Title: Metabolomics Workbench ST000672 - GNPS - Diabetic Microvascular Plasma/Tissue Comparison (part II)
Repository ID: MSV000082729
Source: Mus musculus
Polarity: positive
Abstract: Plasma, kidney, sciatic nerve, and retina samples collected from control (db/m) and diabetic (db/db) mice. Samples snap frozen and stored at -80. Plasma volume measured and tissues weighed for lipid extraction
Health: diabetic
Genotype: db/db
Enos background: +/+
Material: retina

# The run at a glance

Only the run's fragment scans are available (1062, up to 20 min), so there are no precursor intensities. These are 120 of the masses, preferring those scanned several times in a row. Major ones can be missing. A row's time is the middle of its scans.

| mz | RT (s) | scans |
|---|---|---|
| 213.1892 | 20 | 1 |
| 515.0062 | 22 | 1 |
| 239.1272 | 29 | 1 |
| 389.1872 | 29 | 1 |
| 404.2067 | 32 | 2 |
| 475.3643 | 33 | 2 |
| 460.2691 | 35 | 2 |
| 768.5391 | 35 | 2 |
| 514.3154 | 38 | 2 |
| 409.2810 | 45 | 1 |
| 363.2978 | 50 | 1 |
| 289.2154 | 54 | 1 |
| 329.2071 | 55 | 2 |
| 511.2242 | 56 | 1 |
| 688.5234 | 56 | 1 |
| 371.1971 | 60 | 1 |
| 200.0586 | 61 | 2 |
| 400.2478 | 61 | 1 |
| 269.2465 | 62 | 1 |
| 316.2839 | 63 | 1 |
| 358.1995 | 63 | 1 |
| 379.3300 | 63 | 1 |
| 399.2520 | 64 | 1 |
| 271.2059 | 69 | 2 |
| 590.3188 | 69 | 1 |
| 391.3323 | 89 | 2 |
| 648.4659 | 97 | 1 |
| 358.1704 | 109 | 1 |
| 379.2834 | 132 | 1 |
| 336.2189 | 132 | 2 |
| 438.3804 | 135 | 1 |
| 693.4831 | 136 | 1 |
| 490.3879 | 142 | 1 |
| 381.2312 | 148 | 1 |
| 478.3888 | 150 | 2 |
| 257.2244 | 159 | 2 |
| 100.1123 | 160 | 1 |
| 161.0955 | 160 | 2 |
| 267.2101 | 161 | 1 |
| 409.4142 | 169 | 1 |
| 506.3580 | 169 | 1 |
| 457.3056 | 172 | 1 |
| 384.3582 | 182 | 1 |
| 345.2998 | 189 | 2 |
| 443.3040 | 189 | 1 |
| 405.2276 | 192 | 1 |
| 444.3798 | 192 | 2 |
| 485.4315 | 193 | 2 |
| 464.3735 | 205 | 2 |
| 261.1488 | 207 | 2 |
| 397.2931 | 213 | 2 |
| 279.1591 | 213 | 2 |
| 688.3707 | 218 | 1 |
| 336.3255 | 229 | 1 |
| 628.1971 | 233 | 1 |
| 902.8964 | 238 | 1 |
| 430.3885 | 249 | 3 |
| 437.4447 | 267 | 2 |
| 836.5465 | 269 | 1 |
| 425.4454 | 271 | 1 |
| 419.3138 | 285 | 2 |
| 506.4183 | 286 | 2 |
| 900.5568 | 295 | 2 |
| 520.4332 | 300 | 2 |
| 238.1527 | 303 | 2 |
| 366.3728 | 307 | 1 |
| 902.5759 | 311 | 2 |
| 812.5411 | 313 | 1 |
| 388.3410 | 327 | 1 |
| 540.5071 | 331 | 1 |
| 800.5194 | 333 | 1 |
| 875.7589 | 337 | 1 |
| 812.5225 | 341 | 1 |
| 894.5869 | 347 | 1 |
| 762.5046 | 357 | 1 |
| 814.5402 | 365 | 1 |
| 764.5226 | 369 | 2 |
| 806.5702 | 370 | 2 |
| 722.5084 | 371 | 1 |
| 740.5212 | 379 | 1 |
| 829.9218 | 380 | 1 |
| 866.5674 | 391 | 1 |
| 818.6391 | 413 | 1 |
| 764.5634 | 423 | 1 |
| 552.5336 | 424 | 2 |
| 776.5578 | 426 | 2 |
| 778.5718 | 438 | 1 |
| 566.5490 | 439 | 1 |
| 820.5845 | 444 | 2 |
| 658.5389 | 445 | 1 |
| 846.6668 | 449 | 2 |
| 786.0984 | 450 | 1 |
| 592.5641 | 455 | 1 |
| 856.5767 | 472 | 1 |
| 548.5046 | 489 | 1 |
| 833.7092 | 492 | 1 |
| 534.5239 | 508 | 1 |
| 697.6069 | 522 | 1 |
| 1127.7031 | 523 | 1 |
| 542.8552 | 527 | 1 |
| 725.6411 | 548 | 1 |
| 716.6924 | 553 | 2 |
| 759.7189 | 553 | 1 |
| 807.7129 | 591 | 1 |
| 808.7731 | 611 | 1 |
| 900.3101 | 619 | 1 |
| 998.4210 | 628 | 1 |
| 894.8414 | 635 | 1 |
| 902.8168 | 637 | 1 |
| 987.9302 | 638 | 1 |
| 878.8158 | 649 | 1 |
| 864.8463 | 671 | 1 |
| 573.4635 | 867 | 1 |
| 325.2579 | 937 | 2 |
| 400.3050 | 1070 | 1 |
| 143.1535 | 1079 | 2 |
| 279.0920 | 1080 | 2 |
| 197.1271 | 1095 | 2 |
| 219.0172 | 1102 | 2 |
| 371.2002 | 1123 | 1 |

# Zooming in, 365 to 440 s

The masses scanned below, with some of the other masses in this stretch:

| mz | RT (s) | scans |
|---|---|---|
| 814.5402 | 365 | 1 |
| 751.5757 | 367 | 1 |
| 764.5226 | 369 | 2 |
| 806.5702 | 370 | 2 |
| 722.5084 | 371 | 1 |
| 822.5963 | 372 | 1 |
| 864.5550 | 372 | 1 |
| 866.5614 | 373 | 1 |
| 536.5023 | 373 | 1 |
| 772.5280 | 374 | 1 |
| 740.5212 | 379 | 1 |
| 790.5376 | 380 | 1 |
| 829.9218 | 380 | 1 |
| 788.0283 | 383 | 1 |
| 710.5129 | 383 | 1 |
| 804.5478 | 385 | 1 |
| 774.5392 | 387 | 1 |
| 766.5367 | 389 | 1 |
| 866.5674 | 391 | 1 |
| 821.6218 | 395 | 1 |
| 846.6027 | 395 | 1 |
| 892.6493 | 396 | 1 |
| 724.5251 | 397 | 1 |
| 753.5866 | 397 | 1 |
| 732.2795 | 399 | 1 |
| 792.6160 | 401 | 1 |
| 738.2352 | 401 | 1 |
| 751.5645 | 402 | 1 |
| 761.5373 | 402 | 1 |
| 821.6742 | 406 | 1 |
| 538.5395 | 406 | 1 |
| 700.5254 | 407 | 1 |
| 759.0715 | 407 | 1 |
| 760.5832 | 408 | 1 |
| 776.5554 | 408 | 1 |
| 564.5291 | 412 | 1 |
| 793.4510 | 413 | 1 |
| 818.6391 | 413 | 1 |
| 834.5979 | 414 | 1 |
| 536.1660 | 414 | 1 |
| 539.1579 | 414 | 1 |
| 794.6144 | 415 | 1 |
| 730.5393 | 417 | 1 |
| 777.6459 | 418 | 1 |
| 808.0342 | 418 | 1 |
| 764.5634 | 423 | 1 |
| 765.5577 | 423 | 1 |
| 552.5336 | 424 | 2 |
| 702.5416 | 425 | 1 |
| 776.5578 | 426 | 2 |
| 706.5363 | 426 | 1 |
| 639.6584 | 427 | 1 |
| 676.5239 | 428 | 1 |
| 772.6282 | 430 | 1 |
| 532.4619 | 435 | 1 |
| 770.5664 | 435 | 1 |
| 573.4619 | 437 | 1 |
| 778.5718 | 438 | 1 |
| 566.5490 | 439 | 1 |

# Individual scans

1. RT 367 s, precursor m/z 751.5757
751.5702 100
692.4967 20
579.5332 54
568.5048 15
Best ion formula, uncertain: C41H81N2NaO6P+. A better scan would help confirm this.

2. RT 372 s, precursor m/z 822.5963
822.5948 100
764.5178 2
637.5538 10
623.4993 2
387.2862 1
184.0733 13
Best ion formula, uncertain: C47H85NO8P+. A better scan would help confirm this. Confidence 0.69.

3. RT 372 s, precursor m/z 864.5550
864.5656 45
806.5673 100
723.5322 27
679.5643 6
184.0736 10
Best ion formula, uncertain: C51H79NO8P+. A better scan would help confirm this.

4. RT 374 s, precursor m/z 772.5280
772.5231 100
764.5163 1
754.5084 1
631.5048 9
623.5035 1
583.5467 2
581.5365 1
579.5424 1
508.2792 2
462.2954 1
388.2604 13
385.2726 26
Peaks explained: 583.5467 C40H71O2+, 508.2792 C27H43NO6P+, 388.2604 C20H39NO4P+. Probably PE O-40:9, C45H74NO7P, as [M+H]+. Confidence 0.71.

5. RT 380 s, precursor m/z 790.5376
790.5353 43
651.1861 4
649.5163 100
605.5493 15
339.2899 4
Peaks explained: 605.5493 C39H73O4+, 339.2899 C21H39O3+. Lipid: PE 40:7 (C45H76NO8P, [M+H]+).

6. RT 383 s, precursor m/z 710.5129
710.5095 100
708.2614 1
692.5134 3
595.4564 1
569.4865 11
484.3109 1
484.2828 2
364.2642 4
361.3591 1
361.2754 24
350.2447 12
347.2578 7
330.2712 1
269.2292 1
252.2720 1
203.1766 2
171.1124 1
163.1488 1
Assigned product ions: 361.2754 C23H37O3+, 350.2447 C17H37NO4P+, 347.2578 C22H35O3+. Best ion formula, uncertain: C40H73NO7P+.

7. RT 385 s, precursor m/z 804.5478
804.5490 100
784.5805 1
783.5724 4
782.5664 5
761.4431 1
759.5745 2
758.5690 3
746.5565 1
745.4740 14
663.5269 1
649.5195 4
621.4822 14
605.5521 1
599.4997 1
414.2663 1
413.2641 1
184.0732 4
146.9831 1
Losses from the precursor: C3H9N to 745.4740. The ion is C44H80NNaO8P+. Confidence 0.99.

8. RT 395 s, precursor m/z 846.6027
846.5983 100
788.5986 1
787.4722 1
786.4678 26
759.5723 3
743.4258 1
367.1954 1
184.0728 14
Precursor ion composition C49H85NO8P+; no structure assigned.

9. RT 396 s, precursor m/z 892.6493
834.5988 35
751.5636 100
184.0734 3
Tentatively the lipid SHexCer 42:2;O2 (C48H91NO11S, [M+H]+). The selected precursor is its M+2 isotope peak. Confidence 0.66.

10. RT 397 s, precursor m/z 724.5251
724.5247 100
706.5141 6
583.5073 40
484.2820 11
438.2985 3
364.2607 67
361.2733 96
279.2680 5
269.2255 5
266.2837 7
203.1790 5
Losses from the precursor: C2H8NO4P to 583.5073. Peaks explained: 706.5141 C41H73NO6P+, 583.5073 C39H67O3+, 484.2820 C25H43NO6P+, 364.2607 C18H39NO4P+, 361.2733 C23H37O3+, 266.2837 C18H36N+. Tentatively the lipid PE O-36:5 (C41H74NO7P, [M+H]+). Confidence 0.59.

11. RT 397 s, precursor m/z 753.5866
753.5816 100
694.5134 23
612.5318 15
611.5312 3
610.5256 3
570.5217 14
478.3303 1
Losses from the precursor: C3H9N to 694.5134. Ranked ion formulas (unconfirmed): C43H82N2O6P+, score 0.09.

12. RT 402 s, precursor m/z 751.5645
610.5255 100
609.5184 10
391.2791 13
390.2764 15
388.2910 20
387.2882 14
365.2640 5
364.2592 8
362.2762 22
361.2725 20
Best ion formula, uncertain: C44H80O7P+. This ion alone may not settle the call. Confidence 0.54.

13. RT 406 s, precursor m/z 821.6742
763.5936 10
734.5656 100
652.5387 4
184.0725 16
Assigned ions: 734.5656 C40H81NO8P+, 184.0725 C5H15NO4P+. The ion is C45H94N2O8P+. Confidence 0.97.

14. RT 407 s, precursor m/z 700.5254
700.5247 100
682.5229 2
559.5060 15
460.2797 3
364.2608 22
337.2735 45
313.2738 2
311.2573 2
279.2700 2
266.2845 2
Losses from the precursor: C2H8NO4P to 559.5060. Peaks explained: 559.5060 C37H67O3+, 460.2797 C23H43NO6P+, 337.2735 C21H37O3+. Tentatively the lipid PE O-34:3 (C39H74NO7P, [M+H]+). Confidence 0.58.

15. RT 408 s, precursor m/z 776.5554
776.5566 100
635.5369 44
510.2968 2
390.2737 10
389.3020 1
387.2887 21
Losses from the precursor: C2H8NO4P to 635.5369. The ion is C45H79NO7P+.

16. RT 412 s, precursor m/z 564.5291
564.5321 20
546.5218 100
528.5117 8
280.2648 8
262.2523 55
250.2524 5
Losses from the precursor: H2O to 546.5218. Tentatively the lipid Cer 36:2;O2 (C36H69NO3, [M+H]+). Confidence 0.58.

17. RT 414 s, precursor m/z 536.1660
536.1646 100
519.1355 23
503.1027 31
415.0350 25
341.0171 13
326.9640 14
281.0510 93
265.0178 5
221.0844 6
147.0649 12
Likely siloxane background ion. Confidence 0.95.

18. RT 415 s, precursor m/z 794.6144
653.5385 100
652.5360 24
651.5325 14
Tentatively the lipid HexCer 38:1;O3 (C44H85NO9, [M+Na]+). This ion alone may not settle the call. Confidence 0.59.

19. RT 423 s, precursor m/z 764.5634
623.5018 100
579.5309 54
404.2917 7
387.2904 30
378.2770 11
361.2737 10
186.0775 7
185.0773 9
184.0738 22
Best ion formula, uncertain: C44H79NO7P+. A better scan would help confirm this. Confidence 0.58.

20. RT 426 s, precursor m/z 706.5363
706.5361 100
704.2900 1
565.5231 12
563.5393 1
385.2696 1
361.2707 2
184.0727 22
Fragment formulas: 565.5231 C36H69O4+, 385.2696 C18H42O6P+, 184.0727 C5H15NO4P+. The ion is C38H77NO8P+. Confidence 1.00.

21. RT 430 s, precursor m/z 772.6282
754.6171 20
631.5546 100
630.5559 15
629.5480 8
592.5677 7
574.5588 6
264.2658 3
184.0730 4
Losses from the precursor: H2O to 754.6171. Probably HexCer 38:1;O3, C44H85NO9, as [M+H]+. A better scan would help confirm this. Confidence 0.87.

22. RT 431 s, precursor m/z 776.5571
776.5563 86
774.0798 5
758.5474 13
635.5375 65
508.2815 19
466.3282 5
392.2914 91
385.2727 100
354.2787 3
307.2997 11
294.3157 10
Losses from the precursor: H2O to 758.5474, C2H8NO4P to 635.5375. Tentatively the lipid PE O-40:7 (C45H78NO7P, [M+H]+). Confidence 0.51.

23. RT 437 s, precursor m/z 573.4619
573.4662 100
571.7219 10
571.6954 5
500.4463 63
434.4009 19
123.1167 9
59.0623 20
Best ion formula, uncertain: C35H66KO3+. This ion alone may not settle the call.

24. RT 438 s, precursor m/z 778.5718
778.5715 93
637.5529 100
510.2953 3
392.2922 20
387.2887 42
Losses from the precursor: C2H8NO4P to 637.5529. The ion is C45H81NO7P+.

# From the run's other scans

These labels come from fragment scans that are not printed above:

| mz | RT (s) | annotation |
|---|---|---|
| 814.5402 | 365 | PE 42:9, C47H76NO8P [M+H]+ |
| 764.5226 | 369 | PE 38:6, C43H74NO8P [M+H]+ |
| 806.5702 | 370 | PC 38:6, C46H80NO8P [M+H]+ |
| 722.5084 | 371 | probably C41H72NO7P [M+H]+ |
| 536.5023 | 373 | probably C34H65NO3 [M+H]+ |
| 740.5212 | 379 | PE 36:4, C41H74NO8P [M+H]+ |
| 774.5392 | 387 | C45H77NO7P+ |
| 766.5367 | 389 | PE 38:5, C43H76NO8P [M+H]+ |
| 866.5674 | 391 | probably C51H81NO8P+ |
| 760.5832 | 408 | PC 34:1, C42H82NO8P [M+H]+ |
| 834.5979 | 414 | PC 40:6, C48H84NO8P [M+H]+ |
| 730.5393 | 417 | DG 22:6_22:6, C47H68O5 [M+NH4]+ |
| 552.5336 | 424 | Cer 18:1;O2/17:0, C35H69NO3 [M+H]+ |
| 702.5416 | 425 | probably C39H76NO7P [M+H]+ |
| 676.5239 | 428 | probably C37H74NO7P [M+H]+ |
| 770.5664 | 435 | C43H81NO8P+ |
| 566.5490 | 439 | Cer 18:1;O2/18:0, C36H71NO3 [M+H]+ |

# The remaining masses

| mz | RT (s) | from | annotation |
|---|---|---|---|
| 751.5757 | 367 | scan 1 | tentatively C41H81N2NaO6P+ |
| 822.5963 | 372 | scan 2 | tentatively C47H85NO8P+ |
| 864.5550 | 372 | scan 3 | tentatively C51H79NO8P+ |
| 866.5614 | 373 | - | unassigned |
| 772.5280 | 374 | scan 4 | likely PE O-40:9, C45H74NO7P [M+H]+ |
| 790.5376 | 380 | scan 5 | PE 40:7, C45H76NO8P [M+H]+ |
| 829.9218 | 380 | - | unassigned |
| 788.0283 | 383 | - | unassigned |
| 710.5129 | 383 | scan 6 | tentatively C40H73NO7P+ |
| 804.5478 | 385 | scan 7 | C44H80NNaO8P+ |
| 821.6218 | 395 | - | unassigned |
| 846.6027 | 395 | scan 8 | C49H85NO8P+ |
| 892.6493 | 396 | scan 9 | perhaps an isotope peak of C48H92NO11S+ |
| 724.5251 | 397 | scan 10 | tentatively PE O-36:5, C41H74NO7P [M+H]+ |
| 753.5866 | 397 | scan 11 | unassigned |
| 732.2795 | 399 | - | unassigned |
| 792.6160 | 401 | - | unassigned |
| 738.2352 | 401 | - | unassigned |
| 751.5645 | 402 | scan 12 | tentatively C44H80O7P+ |
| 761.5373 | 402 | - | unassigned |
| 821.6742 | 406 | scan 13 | C45H94N2O8P+ |
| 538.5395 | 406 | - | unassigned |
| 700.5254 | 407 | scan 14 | tentatively PE O-34:3, C39H74NO7P [M+H]+ |
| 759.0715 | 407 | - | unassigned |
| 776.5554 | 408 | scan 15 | probably C45H79NO7P+ |
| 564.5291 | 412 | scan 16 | tentatively Cer 36:2;O2, C36H69NO3 [M+H]+ |
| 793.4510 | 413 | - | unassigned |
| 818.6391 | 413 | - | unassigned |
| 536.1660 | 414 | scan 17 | probably a siloxane background ion |
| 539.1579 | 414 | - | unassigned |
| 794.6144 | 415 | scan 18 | tentatively HexCer 38:1;O3, C44H85NO9 [M+Na]+ |
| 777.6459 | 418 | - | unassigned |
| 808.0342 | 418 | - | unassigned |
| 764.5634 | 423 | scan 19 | tentatively C44H79NO7P+ |
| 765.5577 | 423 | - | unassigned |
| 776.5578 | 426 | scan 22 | tentatively PE O-40:7, C45H78NO7P [M+H]+ |
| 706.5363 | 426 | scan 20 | C38H77NO8P+ |
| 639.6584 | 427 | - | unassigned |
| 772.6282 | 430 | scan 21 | likely HexCer 38:1;O3, C44H85NO9 [M+H]+ |
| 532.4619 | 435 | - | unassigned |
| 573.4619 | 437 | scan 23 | tentatively C35H66KO3+ |
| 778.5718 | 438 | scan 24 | probably C45H81NO7P+ |